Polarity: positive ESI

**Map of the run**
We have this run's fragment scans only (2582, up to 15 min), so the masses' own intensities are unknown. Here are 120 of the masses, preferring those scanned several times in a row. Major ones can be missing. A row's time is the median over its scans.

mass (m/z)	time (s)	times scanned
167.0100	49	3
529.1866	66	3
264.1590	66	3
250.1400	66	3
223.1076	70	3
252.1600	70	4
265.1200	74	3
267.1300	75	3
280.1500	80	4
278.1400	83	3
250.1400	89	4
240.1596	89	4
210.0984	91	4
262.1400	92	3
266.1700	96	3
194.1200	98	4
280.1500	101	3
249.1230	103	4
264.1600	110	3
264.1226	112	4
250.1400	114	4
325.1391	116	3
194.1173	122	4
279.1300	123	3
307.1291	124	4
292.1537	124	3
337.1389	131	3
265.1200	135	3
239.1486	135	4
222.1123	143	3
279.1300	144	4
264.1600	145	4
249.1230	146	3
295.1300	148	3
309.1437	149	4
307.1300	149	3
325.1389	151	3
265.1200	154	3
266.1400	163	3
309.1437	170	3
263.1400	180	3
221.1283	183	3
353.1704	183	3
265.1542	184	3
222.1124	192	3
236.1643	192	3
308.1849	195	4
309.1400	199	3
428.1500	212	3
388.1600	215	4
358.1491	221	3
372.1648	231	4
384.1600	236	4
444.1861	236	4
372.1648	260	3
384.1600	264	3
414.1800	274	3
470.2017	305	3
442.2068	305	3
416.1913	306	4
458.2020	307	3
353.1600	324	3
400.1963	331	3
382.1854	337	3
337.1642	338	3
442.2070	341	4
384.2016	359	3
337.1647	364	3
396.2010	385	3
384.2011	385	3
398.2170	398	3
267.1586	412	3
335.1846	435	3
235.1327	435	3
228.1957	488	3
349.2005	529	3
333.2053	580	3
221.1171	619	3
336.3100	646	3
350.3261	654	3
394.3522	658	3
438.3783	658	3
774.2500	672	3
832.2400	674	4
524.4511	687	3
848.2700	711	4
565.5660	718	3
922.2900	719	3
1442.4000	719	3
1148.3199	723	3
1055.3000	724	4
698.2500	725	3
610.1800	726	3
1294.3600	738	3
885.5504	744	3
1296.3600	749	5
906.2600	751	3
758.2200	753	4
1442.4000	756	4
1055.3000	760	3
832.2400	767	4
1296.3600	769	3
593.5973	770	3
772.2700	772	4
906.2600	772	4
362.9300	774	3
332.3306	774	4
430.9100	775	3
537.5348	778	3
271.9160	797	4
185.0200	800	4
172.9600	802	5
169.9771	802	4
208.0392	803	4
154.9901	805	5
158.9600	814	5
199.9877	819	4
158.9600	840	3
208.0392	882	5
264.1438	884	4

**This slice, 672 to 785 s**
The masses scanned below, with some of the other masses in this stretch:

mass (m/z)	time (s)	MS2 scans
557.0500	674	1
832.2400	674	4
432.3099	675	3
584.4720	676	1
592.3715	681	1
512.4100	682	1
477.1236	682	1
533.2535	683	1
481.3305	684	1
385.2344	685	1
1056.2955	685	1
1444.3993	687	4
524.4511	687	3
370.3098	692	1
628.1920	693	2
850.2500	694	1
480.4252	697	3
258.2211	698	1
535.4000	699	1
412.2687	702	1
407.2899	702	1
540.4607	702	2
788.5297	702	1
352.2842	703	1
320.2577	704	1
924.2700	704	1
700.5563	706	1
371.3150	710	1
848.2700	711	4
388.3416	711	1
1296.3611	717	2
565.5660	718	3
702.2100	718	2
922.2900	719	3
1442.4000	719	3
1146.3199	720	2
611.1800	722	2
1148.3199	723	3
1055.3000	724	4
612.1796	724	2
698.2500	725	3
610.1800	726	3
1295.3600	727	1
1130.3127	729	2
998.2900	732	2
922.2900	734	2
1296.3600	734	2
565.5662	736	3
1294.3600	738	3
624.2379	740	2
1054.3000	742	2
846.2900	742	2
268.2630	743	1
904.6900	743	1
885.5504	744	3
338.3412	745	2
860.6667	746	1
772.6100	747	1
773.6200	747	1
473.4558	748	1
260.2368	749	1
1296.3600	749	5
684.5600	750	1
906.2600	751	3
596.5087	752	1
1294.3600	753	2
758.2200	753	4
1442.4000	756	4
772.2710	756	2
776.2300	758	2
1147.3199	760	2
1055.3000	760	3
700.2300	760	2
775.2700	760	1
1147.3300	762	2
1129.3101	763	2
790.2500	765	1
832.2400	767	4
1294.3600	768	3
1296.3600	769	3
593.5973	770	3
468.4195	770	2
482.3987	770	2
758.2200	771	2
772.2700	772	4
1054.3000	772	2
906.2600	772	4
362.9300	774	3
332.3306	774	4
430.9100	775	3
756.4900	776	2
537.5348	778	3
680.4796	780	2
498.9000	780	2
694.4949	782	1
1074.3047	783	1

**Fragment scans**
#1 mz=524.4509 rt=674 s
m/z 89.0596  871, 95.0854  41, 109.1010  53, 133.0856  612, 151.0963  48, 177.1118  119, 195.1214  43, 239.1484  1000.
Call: Likely formula C28H58O7 ([M+NH4]+, ion C28H62NO7+). Estimated probability 0.77.
Assigned peaks: 95.0854: C7H11+; 109.1010: C8H13+; 151.0963: C6H15O4+; 195.1214: C8H19O5+; 239.1484: C10H23O6+
Structure candidates for C28H58O7 [M+NH4]+, most likely first: CCCCCCCCCCCCCCCCOCCOCCOCCOCCOCCOCCO (24%); CCCCCCCCCCCCCCCCC(O)COCCOCCOCCOCCOCCO (in silico) (3%); not listed (73%)

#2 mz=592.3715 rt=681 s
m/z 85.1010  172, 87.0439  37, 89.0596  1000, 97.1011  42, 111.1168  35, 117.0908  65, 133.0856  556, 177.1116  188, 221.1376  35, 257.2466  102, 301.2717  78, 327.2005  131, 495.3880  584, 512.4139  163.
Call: [M+NH4]+ of C26H54O11S; a weak lead is CCCCCCCCCCCCOCCOCCOCCOCCOCCOCCOCCOS(=O)(=O)O or something close to it. Estimated probability 0.57.
Assigned peaks: 85.1010: C6H13+; 89.0596: C4H9O2+; 97.1011: C7H13+; 117.0908: C6H13O2+; 133.0856: C6H13O3+; 177.1116: C8H17O4+; 257.2466: C16H33O2+; 327.2005: C14H31O8+; 495.3880: C26H55O8+

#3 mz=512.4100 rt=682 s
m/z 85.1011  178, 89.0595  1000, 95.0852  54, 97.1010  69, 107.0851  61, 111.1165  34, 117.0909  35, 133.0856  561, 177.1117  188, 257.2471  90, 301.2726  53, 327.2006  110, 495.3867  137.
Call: The ion is best explained as C33H54NO3+.
Assigned peaks: 85.1011: C6H13+; 95.0852: C7H11+; 97.1010: C7H13+; 107.0851: C8H11+; 257.2471: C16H33O2+; 301.2726: C18H37O3+

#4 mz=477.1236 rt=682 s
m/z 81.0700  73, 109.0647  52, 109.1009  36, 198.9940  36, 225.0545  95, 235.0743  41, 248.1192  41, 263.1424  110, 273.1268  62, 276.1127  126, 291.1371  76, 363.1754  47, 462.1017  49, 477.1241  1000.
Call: Reads as metal adduct ion. Estimated probability 0.55.

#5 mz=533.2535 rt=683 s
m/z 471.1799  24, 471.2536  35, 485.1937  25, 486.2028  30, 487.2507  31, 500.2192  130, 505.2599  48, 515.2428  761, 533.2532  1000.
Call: Likely formula C33H32N4O3 ([M+H]+, ion C33H33N4O3+). Estimated probability 0.81.
Assigned peaks: 471.2536: C32H31N4+; 500.2192: C32H28N4O2+•; 505.2599: C32H33N4O2+; 515.2428: C33H31N4O2+; 533.2532: C33H33N4O3+ (precursor)

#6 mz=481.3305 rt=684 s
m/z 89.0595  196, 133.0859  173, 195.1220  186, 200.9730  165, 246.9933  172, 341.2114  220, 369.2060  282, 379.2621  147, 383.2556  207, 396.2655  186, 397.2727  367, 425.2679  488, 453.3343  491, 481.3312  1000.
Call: Tentative composition C31H45O4+. Estimated probability 0.72.
Assigned peaks: 341.2114: C22H29O3+; 369.2060: C23H29O4+; 379.2621: C26H35O2+; 396.2655: C26H36O3+•; 397.2727: C26H37O3+; 425.2679: C27H37O4+; 453.3343: C30H45O3+; 481.3312: C31H45O4+ (precursor)

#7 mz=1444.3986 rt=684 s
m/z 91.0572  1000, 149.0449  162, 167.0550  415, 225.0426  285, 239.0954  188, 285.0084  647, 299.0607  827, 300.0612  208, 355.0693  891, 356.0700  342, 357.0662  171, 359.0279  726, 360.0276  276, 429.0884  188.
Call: Reads as siloxane background ion. Estimated probability 0.95.

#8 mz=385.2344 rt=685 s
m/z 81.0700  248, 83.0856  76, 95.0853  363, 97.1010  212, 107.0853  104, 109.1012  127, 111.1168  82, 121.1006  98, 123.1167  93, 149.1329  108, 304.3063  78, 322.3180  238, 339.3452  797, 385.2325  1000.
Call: Composition C22H34NaO4+; not identified further. Another ion of the same compound would help confirm this. Estimated probability 0.98.
Assigned peaks: 81.0700: C6H9+; 83.0856: C6H11+; 95.0853: C7H11+; 97.1010: C7H13+; 107.0853: C8H11+; 109.1012: C8H13+; 111.1168: C8H15+; 121.1006: C9H13+; 123.1167: C9H15+; 149.1329: C11H17+; 385.2325: C22H34NaO4+ (precursor)

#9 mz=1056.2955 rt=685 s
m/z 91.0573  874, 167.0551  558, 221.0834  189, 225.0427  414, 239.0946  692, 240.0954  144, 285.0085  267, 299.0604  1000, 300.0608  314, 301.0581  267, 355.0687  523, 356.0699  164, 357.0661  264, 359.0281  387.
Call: Reads as siloxane background ion. Estimated probability 0.95.

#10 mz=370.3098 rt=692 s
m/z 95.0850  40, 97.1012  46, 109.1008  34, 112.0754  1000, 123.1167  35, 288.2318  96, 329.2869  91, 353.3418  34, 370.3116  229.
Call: Composition C25H40NO+; not identified further. Estimated probability 0.96.
Assigned peaks: 97.1012: C7H13+; 112.0754: C6H10NO+; 288.2318: C19H30NO+; 370.3116: C25H40NO+ (precursor)

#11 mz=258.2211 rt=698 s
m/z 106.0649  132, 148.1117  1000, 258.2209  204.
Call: Likely formula C18H27N ([M+H]+, ion C18H28N+). Estimated probability 0.96.
Assigned peaks: 106.0649: C7H8N+; 148.1117: C10H14N+; 258.2209: C18H28N+ (precursor)

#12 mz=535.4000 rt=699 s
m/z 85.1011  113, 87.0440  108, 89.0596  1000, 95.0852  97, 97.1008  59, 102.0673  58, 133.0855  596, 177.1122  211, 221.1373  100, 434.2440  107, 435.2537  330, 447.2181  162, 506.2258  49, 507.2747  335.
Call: Low-mass fragments fit 133.0855 C6H13O3+, 97.1008 C7H13+, 95.0852 C7H11+, 89.0596 C4H9O2+, 87.0440 C4H7O2+, 85.1011 C6H13+. Often a marker: 133.0855 (polyethylene glycol unit), 89.0596 (polyethylene glycol unit); isomers are possible.

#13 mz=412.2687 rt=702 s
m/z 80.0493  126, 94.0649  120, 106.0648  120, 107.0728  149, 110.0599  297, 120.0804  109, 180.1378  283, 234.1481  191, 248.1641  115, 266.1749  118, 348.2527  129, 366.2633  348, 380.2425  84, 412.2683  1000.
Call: Tentative composition C22H38NO6+. Estimated probability 0.70.
Assigned peaks: 80.0493: C5H6N+; 94.0649: C6H8N+; 106.0648: C7H8N+; 107.0728: C7H9N+•; 110.0599: C6H8NO+; 120.0804: C8H10N+; 180.1378: C11H18NO+; 234.1481: C14H20NO2+; 248.1641: C15H22NO2+; 266.1749: C15H24NO3+; 348.2527: C21H34NO3+; 366.2633: C21H36NO4+; 380.2425: C21H34NO5+; 412.2683: C22H38NO6+ (precursor)

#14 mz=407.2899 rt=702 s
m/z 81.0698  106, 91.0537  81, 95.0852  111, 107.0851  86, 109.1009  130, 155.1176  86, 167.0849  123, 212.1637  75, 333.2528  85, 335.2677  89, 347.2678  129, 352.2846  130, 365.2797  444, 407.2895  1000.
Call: Composition C23H39N2O4+; not identified further. Estimated probability 0.92.
Assigned peaks: 81.0698: C6H9+; 91.0537: C7H7+; 95.0852: C7H11+; 107.0851: C8H11+; 109.1009: C8H13+; 155.1176: C8H15N2O+; 167.0849: C13H11+; 212.1637: C12H22NO2+; 333.2528: C20H33N2O2+; 335.2677: C20H35N2O2+; 347.2678: C21H35N2O2+; 352.2846: C21H38NO3+; 365.2797: C21H37N2O3+; 407.2895: C23H39N2O4+ (precursor)

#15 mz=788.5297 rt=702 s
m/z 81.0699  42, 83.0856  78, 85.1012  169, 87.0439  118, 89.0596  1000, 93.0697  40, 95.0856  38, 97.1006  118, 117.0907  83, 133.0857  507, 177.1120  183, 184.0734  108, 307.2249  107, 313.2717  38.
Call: Tentative composition C45H74NO10+. Estimated probability 0.57.
Assigned peaks: 81.0699: C6H9+; 83.0856: C6H11+; 85.1012: C6H13+; 87.0439: C4H7O2+; 93.0697: C7H9+; 97.1006: C7H13+; 117.0907: C6H13O2+

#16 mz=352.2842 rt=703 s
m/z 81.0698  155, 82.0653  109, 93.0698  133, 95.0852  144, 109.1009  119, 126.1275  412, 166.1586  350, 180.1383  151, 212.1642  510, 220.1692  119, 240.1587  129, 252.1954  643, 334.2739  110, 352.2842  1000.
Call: Composition C21H38NO3+; not identified further. Estimated probability 0.99.
Assigned peaks: 81.0698: C6H9+; 82.0653: C5H8N+; 93.0698: C7H9+; 95.0852: C7H11+; 109.1009: C8H13+; 126.1275: C8H16N+; 166.1586: C11H20N+; 180.1383: C11H18NO+; 212.1642: C12H22NO2+; 220.1692: C14H22NO+; 240.1587: C13H22NO3+; 252.1954: C15H26NO2+; 334.2739: C21H36NO2+; 352.2842: C21H38NO3+ (precursor)

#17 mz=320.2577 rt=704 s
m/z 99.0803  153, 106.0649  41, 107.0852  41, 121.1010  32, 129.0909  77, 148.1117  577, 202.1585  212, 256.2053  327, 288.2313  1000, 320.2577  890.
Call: Likely formula C20H33NO2 ([M+H]+, ion C20H34NO2+). Estimated probability 0.98.
Assigned peaks: 99.0803: C6H11O+; 106.0649: C7H8N+; 107.0852: C8H11+; 129.0909: C7H13O2+; 148.1117: C10H14N+; 202.1585: C14H20N+; 256.2053: C18H26N+; 288.2313: C19H30NO+; 320.2577: C20H34NO2+ (precursor)

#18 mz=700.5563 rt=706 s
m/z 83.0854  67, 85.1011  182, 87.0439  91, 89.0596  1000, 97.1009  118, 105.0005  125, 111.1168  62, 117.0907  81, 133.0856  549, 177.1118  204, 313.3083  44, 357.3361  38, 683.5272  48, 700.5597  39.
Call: [M+NH4]+ of C36H74O11; a weak lead is CCCCCCCCCCCCCCCCOCCOCCOCCOCCOCCOCCOCCOCCOCCOCCO or something close to it. Estimated probability 0.50. Class: Organooxygen compounds.
Assigned peaks: 83.0854: C6H11+; 85.1011: C6H13+; 87.0439: C4H7O2+; 89.0596: C4H9O2+; 97.1009: C7H13+; 111.1168: C8H15+; 117.0907: C6H13O2+; 133.0856: C6H13O3+; 177.1118: C8H17O4+; 683.5272: C36H75O11+; 700.5597: C36H78NO11+ (precursor)

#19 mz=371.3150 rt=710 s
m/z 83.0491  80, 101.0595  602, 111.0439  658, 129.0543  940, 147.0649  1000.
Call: Di(2-ethylhexyl) adipate, C22H42O4, [M+H]+, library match (level 2). SMILES CCCCC(CC)COC(=O)CCCCC(=O)OCC(CC)CCCC.
Assigned peaks: 83.0491: C5H7O+; 101.0595: C5H9O2+; 111.0439: C6H7O2+; 129.0543: C6H9O3+; 147.0649: C6H11O4+

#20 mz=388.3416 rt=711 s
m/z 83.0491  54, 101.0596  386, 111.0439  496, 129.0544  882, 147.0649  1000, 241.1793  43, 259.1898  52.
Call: Appears at about the same time as scan 19, and the two masses fit one molecule, C22H42O4, as [M+H]+ there and [M+NH4]+ here. The ion is then C22H46NO4+.
Assigned peaks: 83.0491: C5H7O+; 101.0596: C5H9O2+; 111.0439: C6H7O2+; 129.0544: C6H9O3+; 147.0649: C6H11O4+; 259.1898: C14H27O4+

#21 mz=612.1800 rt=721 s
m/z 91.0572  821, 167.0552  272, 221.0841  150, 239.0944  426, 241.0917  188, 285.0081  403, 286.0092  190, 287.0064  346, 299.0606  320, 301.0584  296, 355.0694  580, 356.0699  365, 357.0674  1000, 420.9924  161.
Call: No confident match or formula.

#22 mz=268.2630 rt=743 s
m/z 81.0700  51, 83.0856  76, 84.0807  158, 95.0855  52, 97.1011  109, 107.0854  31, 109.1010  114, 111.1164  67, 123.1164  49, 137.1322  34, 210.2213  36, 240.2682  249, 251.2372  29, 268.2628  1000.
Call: Composition C17H34NO+; not identified further. Estimated probability 0.94.
Assigned peaks: 81.0700: C6H9+; 83.0856: C6H11+; 84.0807: C5H10N+; 95.0855: C7H11+; 97.1011: C7H13+; 107.0854: C8H11+; 109.1010: C8H13+; 111.1164: C8H15+; 123.1164: C9H15+; 137.1322: C10H17+; 210.2213: C14H28N+; 240.2682: C16H34N+; 251.2372: C17H31O+; 268.2628: C17H34NO+ (precursor)

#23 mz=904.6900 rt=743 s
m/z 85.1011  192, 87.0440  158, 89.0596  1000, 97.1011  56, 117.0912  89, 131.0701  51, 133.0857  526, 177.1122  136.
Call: Likely formula C46H94O15 ([M+NH4]+, ion C46H98NO15+). Estimated probability 0.88.
Assigned peaks: 85.1011: C6H13+; 87.0440: C4H7O2+; 89.0596: C4H9O2+; 97.1011: C7H13+; 117.0912: C6H13O2+; 131.0701: C6H11O3+; 133.0857: C6H13O3+; 177.1122: C8H17O4+
Structure candidates for C46H94O15 [M+NH4]+, most likely first: CCCCCCCCCCCCCCCCCCOCCOCCOCCOCCOCCOCCOCCOCCOCCOCCOCCOCCOCCOCCO (48%); not listed (52%)

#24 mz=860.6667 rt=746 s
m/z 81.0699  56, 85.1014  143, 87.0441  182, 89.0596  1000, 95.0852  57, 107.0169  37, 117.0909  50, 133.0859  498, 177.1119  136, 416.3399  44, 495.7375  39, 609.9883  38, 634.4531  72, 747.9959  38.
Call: [M+NH4]+ of C44H90O14; a weak lead is CCCCCCCCCCCCCCCCCCOCCOCCOCCOCCOCCOCCOCCOCCOCCOCCOCCOCCOCCO or something close to it. Estimated probability 0.59.
Assigned peaks: 81.0699: C6H9+; 85.1014: C6H13+; 87.0441: C4H7O2+; 89.0596: C4H9O2+; 95.0852: C7H11+; 117.0909: C6H13O2+; 133.0859: C6H13O3+; 177.1119: C8H17O4+

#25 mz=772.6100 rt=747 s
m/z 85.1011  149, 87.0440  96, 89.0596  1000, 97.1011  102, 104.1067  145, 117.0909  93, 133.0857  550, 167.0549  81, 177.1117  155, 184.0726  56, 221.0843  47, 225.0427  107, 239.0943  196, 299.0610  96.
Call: Likely formula C40H82O12 ([M+NH4]+, ion C40H86NO12+). Estimated probability 0.95.
Assigned peaks: 85.1011: C6H13+; 87.0440: C4H7O2+; 89.0596: C4H9O2+; 97.1011: C7H13+; 117.0909: C6H13O2+; 133.0857: C6H13O3+; 167.0549: C5H11O6+; 177.1117: C8H17O4+
Structure candidates for C40H82O12 [M+NH4]+, most likely first: CCCCCCCCCCCCCCCCCCOCCOCCOCCOCCOCCOCCOCCOCCOCCOCCOCCO (51%); not listed (49%)

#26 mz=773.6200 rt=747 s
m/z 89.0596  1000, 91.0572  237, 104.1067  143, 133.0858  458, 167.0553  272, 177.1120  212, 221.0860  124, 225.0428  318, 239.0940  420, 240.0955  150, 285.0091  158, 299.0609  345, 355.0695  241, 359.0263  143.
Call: Low-mass fragments fit 133.0858 C6H13O3+, 104.1067 C5H14NO+, 89.0596 C4H9O2+. Often a marker: 133.0858 (polyethylene glycol unit), 89.0596 (polyethylene glycol unit); isomers are possible.

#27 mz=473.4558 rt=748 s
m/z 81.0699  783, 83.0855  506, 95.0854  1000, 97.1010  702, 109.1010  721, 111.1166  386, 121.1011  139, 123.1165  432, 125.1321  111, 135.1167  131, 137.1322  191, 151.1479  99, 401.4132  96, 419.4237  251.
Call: Likely formula C29H60O4 ([M+H]+, ion C29H61O4+). Estimated probability 0.99.
Assigned peaks: 81.0699: C6H9+; 83.0855: C6H11+; 95.0854: C7H11+; 97.1010: C7H13+; 109.1010: C8H13+; 111.1166: C8H15+; 121.1011: C9H13+; 123.1165: C9H15+; 125.1321: C9H17+; 135.1167: C10H15+; 137.1322: C10H17+; 151.1479: C11H19+; 401.4132: C29H53+; 419.4237: C29H55O+

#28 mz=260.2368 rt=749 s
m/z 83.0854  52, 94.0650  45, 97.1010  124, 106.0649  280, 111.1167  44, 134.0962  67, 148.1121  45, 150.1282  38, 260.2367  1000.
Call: Composition C18H30N+; not identified further. Estimated probability 0.99.
Assigned peaks: 83.0854: C6H11+; 94.0650: C6H8N+; 97.1010: C7H13+; 106.0649: C7H8N+; 111.1167: C8H15+; 134.0962: C9H12N+; 148.1121: C10H14N+; 150.1282: C10H16N+; 260.2367: C18H30N+ (precursor)

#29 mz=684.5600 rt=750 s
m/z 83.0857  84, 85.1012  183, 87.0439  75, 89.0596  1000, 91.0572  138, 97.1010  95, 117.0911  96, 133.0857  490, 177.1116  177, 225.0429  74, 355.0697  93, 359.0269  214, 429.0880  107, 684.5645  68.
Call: Composition C36H78NO10+; not identified further. Estimated probability 0.97.
Assigned peaks: 83.0857: C6H11+; 85.1012: C6H13+; 87.0439: C4H7O2+; 97.1010: C7H13+; 117.0911: C6H13O2+; 684.5645: C36H78NO10+ (precursor)

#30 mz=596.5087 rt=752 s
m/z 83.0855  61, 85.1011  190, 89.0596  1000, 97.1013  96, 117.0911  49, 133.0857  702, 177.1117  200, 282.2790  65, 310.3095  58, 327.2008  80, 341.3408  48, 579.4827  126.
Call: Likely formula C32H66O8 ([M+NH4]+, ion C32H70NO8+). Estimated probability 0.95. Class: Organooxygen compounds.
Assigned peaks: 83.0855: C6H11+; 85.1011: C6H13+; 97.1013: C7H13+; 117.0911: C6H13O2+; 282.2790: C18H36NO+; 310.3095: C20H40NO+; 327.2008: C14H31O8+; 579.4827: C32H67O8+
Structure candidates for C32H66O8 [M+NH4]+, most likely first: CCCCCCCCCCCCCCCCCCOCCOCCOCCOCCOCCOCCOCCO (51%); not listed (49%)

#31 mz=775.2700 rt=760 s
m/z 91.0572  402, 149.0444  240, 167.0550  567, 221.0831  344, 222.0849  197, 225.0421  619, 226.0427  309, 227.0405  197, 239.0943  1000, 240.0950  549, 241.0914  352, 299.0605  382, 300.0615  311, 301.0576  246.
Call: Low-mass fragments fit 149.0444 C5H9O5+.

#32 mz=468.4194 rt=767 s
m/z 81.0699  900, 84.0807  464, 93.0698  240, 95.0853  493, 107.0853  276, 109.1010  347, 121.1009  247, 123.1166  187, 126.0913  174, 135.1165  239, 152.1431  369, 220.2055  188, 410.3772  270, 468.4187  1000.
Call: Likely formula C32H53NO ([M+H]+, ion C32H54NO+). Estimated probability 0.86. Class: Prenol lipids.
Assigned peaks: 81.0699: C6H9+; 84.0807: C5H10N+; 93.0698: C7H9+; 95.0853: C7H11+; 107.0853: C8H11+; 109.1010: C8H13+; 121.1009: C9H13+; 123.1166: C9H15+; 126.0913: C7H12NO+; 135.1165: C10H15+; 152.1431: C10H18N+; 220.2055: C15H26N+; 410.3772: C29H48N+; 468.4187: C32H54NO+ (precursor)

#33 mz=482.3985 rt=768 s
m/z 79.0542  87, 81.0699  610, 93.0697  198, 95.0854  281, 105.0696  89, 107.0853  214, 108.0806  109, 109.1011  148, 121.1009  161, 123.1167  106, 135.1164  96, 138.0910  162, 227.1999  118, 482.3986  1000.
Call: Likely formula C32H51NO2 ([M+H]+, ion C32H52NO2+). Estimated probability 0.78.
Assigned peaks: 79.0542: C6H7+; 81.0699: C6H9+; 93.0697: C7H9+; 95.0854: C7H11+; 105.0696: C8H9+; 107.0853: C8H11+; 108.0806: C7H10N+; 109.1011: C8H13+; 121.1009: C9H13+; 123.1167: C9H15+; 135.1164: C10H15+; 138.0910: C8H12NO+; 227.1999: C14H27O2+; 482.3986: C32H52NO2+ (precursor)

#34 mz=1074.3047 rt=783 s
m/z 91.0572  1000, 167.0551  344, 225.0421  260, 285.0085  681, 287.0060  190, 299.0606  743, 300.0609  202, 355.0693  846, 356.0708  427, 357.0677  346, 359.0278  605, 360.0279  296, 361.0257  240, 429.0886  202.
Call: Reads as siloxane background ion. Estimated probability 0.95.

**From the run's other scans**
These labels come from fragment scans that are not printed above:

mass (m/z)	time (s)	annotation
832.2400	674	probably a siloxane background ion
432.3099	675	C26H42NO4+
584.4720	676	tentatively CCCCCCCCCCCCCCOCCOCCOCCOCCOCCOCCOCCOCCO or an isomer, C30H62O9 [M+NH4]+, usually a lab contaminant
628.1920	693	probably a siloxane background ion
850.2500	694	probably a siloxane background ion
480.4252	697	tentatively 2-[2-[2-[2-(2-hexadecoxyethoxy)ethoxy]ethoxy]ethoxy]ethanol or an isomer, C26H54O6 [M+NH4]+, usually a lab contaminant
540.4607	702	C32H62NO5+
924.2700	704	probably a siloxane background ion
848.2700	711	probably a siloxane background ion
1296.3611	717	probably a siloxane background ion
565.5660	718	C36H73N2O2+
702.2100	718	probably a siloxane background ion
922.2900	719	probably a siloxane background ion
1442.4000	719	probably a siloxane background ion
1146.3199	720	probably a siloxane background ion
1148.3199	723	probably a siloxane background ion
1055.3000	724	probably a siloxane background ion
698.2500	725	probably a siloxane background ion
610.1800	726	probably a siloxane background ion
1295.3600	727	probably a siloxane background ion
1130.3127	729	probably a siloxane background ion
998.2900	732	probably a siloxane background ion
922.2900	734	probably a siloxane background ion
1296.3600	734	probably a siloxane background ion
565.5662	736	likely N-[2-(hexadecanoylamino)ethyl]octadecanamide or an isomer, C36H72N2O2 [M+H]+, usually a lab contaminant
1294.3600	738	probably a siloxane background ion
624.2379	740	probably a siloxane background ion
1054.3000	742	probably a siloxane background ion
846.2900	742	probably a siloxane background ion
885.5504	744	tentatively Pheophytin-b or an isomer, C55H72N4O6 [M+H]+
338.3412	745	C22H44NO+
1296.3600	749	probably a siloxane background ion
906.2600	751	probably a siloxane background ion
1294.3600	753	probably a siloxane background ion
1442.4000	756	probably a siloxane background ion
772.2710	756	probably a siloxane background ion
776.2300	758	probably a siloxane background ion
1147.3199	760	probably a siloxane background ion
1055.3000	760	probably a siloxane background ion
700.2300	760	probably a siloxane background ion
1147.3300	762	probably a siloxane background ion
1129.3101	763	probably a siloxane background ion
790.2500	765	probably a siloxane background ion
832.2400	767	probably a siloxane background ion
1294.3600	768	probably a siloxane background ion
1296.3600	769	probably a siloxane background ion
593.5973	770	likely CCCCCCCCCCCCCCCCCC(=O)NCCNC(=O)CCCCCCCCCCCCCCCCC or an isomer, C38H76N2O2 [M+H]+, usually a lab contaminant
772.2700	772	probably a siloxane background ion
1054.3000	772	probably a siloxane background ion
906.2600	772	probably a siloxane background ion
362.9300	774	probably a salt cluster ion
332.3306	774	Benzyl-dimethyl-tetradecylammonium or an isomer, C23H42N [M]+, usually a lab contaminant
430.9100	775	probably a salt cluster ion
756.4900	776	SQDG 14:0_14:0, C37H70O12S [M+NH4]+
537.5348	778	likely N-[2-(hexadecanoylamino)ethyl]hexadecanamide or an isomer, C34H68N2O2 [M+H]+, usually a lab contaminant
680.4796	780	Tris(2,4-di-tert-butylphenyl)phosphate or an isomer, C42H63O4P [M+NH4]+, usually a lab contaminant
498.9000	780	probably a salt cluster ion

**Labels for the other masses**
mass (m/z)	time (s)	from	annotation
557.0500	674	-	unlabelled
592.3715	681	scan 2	tentatively CCCCCCCCCCCCOCCOCCOCCOCCOCCOCCOCCOS(=O)(=O)O or an isomer, C26H54O11S [M+NH4]+, usually a lab contaminant
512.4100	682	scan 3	C33H54NO3+
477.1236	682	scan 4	probably a metal adduct ion
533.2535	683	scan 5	probably C33H32N4O3 [M+H]+
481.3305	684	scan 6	tentatively C31H45O4+
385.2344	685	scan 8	probably C22H34NaO4+
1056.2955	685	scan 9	probably a siloxane background ion
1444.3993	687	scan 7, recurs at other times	probably a siloxane background ion (perhaps background, or a peak's tail)
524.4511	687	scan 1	probably C28H58O7 [M+NH4]+, in a PEG-type series, so probably a contaminant
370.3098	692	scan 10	C25H40NO+
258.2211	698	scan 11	probably C18H27N [M+H]+
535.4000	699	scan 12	unlabelled
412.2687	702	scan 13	tentatively C22H38NO6+
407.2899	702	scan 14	C23H39N2O4+
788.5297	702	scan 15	tentatively C45H74NO10+
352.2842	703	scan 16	C21H38NO3+
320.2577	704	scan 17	probably C20H33NO2 [M+H]+
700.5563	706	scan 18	tentatively CCCCCCCCCCCCCCCCOCCOCCOCCOCCOCCOCCOCCOCCOCCOCCO or an isomer, C36H74O11 [M+NH4]+, usually a lab contaminant
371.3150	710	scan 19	putatively Di(2-ethylhexyl) adipate, C22H42O4 [M+H]+, usually a lab contaminant
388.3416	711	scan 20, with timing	probably [M+NH4]+ of the molecule that gives 371.3150 (putatively Di(2-ethylhexyl) adipate), usually a lab contaminant
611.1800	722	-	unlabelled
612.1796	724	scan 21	unlabelled
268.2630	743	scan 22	C17H34NO+
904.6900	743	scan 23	probably C46H94O15 [M+NH4]+
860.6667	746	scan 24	tentatively CCCCCCCCCCCCCCCCCCOCCOCCOCCOCCOCCOCCOCCOCCOCCOCCOCCOCCOCCO or an isomer, C44H90O14 [M+NH4]+, usually a lab contaminant
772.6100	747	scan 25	probably C40H82O12 [M+NH4]+
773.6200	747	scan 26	unlabelled
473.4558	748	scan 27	probably C29H60O4 [M+H]+
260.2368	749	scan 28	C18H30N+
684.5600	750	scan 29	C36H78NO10+
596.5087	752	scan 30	probably C32H66O8 [M+NH4]+
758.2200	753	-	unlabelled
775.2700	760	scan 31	unlabelled
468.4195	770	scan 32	probably C32H53NO [M+H]+
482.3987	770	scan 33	probably C32H51NO2 [M+H]+
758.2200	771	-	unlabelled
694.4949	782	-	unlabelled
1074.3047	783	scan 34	probably a siloxane background ion

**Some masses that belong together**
- At 710 s, 2 masses probably come from one molecule, putatively Di(2-ethylhexyl) adipate (C22H42O4), usually a lab contaminant: 371.3150 [M+H]+ and 388.3416 [M+NH4]+.